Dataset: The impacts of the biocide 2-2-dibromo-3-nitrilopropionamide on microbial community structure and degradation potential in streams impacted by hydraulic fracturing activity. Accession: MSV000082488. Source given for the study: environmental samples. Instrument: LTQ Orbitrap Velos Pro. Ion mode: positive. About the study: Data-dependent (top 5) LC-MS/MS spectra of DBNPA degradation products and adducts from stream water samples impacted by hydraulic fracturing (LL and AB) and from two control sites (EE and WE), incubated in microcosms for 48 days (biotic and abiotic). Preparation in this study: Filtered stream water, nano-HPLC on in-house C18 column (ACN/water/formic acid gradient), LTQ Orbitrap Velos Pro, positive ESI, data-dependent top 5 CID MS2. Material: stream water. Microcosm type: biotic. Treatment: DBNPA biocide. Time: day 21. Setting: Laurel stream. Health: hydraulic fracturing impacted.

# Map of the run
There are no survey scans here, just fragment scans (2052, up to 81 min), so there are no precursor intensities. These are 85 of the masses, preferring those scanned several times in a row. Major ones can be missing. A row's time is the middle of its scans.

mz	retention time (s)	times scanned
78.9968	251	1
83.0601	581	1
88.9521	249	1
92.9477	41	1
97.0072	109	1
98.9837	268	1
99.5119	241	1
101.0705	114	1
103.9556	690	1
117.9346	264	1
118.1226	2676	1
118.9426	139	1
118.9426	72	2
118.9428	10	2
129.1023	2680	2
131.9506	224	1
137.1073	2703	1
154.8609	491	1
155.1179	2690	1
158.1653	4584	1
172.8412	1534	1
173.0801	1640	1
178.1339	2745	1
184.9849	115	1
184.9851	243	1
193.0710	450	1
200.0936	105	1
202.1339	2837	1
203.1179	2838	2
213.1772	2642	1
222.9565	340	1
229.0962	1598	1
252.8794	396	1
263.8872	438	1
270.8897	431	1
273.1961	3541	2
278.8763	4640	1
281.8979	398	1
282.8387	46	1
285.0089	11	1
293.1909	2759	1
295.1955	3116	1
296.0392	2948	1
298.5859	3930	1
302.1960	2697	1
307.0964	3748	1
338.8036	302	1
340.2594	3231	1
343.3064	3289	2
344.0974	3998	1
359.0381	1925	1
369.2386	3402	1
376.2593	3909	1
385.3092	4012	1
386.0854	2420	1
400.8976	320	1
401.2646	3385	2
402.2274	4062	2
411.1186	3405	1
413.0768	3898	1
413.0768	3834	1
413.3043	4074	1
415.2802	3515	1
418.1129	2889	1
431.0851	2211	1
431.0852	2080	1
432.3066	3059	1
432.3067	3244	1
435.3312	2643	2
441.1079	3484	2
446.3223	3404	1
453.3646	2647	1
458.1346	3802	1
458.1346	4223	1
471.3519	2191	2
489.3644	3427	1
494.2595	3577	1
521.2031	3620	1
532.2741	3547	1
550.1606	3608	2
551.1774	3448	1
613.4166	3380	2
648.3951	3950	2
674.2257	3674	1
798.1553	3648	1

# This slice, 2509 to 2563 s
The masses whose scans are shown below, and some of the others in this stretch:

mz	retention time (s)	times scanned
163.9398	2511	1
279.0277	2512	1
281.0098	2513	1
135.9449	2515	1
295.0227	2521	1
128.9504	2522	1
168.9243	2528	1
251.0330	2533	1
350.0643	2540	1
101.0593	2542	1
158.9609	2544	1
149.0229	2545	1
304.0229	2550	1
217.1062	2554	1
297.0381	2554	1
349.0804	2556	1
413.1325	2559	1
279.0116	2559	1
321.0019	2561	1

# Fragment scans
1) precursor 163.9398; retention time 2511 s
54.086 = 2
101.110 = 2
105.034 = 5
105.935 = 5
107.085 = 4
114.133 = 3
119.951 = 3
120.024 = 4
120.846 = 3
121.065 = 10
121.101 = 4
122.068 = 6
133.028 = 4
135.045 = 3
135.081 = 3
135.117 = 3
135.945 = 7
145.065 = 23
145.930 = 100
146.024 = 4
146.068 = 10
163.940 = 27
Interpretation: Reads as iron adduct ion (FeC2H4O5+).

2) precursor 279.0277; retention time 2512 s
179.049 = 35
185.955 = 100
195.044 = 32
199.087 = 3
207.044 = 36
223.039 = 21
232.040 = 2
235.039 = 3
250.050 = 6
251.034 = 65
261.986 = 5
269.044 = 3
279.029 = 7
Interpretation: Mass differences fit CO to 251.034. Fragments: 195.044 C13H7O2+, 179.049 C13H7O+. C16H7O5+; most likely C16H6O5 as [M+H]+. No structure assigned.
Structure candidates for C16H6O5 [M+H]+, most likely first:
- 0.05 naphtho[3,2-e][2]benzofuran-1,3,6,11-tetrone, O=c1oc(=O)c2c1ccc1c(=O)c3ccccc3c(=O)c12
- 0.05 naphtho[2,3-f][2]benzofuran-1,3,5,10-tetrone, O=c1oc(=O)c2cc3c(=O)c4ccccc4c(=O)c3cc12
- 0.90 none of these

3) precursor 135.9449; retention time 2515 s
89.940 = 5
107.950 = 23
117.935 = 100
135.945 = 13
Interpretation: Likely inorganic or metal-containing ion.

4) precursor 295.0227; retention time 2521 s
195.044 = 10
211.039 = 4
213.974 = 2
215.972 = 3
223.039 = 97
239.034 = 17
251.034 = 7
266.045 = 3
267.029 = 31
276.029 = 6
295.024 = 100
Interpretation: Mass differences fit CO to 267.029. C16H7O6+; most likely C16H6O6 as [M+H]+. No structure assigned.
Structure candidates for C16H6O6 [M+H]+, most likely first:
- 0.07 BPDA, O=C1OC(=O)c2cc(-c3ccc4c(c3)C(=O)OC4=O)ccc21
- 0.04 8-phenylfuro[3,4-f][2]benzofuran-1,3,5,7-tetrone, O=c1oc(=O)c2c(-c3ccccc3)c3c(=O)oc(=O)c3cc12
- 0.04 O=C1OC(=O)c2cccc3c2c(=O)oc(=O)c2c1cccc23
- 0.04 4-phenylfuro[3,4-e][2]benzofuran-1,3,6,8-tetrone, O=c1oc(=O)c2c1cc(-c1ccccc1)c1c(=O)oc(=O)c12
- 0.81 none of these

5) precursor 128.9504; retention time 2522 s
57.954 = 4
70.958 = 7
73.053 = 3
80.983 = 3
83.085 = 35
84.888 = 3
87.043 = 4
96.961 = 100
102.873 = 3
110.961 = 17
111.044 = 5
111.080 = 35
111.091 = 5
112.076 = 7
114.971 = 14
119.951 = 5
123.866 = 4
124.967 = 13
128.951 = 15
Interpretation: C2H3Cl2O2+; most likely C2H2Cl2O2 as [M+H]+. No structure assigned.

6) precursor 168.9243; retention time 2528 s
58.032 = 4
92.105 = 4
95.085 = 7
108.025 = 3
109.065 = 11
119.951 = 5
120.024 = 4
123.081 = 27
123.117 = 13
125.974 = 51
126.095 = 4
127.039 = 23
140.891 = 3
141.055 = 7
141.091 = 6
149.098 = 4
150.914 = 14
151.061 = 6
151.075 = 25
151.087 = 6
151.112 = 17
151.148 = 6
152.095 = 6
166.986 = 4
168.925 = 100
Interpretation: Mass differences fit H2O to 150.914.

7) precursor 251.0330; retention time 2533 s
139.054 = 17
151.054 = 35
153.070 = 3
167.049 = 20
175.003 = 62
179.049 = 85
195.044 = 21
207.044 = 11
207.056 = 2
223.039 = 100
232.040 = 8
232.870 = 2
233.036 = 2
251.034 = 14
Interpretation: Mass differences fit CO to 223.039, CO2 to 207.044. Assigned product ions: 195.044 C13H7O2+, 179.049 C13H7O+, 167.049 C12H7O+, 151.054 C12H7+. C15H7O4+; most likely C15H6O4 as [M+H]+. No structure assigned.

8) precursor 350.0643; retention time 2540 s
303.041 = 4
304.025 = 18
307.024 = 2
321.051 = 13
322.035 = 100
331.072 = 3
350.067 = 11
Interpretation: Mass differences fit C2H4 to 322.035. Formula candidates: C11H16N3O8S+, score 0.14.

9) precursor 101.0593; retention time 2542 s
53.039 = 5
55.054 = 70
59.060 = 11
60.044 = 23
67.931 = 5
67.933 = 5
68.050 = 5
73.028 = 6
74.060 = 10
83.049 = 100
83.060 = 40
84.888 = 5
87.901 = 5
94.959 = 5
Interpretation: Mass differences fit H2O to 83.049, CH2O2 to 55.054. Ion formula probably C5H9O2+. The call may need more than this one scan.

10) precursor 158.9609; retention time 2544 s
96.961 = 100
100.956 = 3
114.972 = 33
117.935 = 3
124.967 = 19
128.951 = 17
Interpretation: Likely inorganic or metal-containing ion.

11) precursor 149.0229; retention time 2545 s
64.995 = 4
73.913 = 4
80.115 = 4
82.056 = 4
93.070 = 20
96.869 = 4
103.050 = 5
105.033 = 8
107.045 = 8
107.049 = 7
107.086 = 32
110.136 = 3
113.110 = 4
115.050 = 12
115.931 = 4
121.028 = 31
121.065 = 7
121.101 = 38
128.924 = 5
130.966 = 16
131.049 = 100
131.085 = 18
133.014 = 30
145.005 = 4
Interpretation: Mass differences fit CO to 121.028. Ion formula probably C8H5O3+. The call may need more than this one scan. Much of the strong signal is not assigned to this ion.

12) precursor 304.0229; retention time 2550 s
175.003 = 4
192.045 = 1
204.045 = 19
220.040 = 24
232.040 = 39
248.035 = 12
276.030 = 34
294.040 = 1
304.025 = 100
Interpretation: Likely metal adduct ion.

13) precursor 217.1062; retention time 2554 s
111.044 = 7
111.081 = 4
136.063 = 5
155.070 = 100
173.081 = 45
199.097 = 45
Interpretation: Mass differences fit H2O to 199.097. Ion formula probably C10H17O5+. The call may need more than this one scan.
Structure candidates, most likely first:
- 0.10 bis(2-hydroxyethyl) hexanedioate, O=C(CCCCC(=O)OCCO)OCCO as [M+H-H2O]+
- 0.10 Lactone G (AA-DEG), O=C1CCCCC(=O)OCCOCCO1 as [M+H]+
- 0.07 6-[2-(2-hydroxyethoxy)ethoxy]-6-oxohexanoic acid, O=C(O)CCCCC(=O)OCCOCCO as [M+H-H2O]+
- 0.73 none of these

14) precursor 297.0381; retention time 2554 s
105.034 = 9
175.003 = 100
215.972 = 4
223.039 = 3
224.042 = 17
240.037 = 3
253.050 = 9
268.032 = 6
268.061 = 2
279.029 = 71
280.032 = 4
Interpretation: Mass differences fit H2O to 279.029. C16H9O6+; most likely C16H8O6 as [M+H]+. No structure assigned.

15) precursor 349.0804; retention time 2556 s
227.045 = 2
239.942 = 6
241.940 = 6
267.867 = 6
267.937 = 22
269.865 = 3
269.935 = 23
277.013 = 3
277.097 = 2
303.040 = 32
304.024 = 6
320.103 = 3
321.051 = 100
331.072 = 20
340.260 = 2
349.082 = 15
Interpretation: Mass differences fit H2O to 331.072, C2H4 to 321.051, C2H6O to 303.040. Formula candidates: C19H13N2O5+, score 0.31.

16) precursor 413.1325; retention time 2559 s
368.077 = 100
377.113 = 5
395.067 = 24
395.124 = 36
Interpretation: Mass differences fit H2O to 395.124, C2H7N to 368.077. Formula candidates: C21H21N2O7+, score 0.36.

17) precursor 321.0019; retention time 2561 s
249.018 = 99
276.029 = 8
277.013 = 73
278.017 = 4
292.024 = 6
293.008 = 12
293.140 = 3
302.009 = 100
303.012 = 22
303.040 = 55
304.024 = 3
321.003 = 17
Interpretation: Mass differences fit CO to 293.008, CO2 to 277.013.

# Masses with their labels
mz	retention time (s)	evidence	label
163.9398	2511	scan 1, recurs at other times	probably an iron adduct ion (perhaps background, or a peak's tail)
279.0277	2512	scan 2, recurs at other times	probably C16H6O5 [M+H]+ (perhaps background, or a peak's tail)
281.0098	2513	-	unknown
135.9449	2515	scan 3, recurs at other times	probably an inorganic or metal-containing ion (perhaps background, or a peak's tail)
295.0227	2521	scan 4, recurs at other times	probably C16H6O6 [M+H]+ (perhaps background, or a peak's tail)
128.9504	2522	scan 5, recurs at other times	probably C2H2Cl2O2 [M+H]+ (perhaps background, or a peak's tail)
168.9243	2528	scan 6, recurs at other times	unknown (perhaps background, or a peak's tail)
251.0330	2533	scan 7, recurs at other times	probably C15H6O4 [M+H]+ (perhaps background, or a peak's tail)
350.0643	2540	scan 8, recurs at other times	unknown (perhaps background, or a peak's tail)
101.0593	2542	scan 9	tentatively C5H9O2+
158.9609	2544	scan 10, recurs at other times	probably an inorganic or metal-containing ion (perhaps background, or a peak's tail)
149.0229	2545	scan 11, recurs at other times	tentatively C8H5O3+ (the spectrum may be mixed) (perhaps background, or a peak's tail)
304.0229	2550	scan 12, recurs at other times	probably a metal adduct ion (perhaps background, or a peak's tail)
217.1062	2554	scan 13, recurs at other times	tentatively C10H17O5+ (perhaps background, or a peak's tail)
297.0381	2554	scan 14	probably C16H8O6 [M+H]+
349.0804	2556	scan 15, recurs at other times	unknown (perhaps background, or a peak's tail)
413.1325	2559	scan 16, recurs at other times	unknown (perhaps background, or a peak's tail)
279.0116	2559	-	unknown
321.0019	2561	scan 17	unknown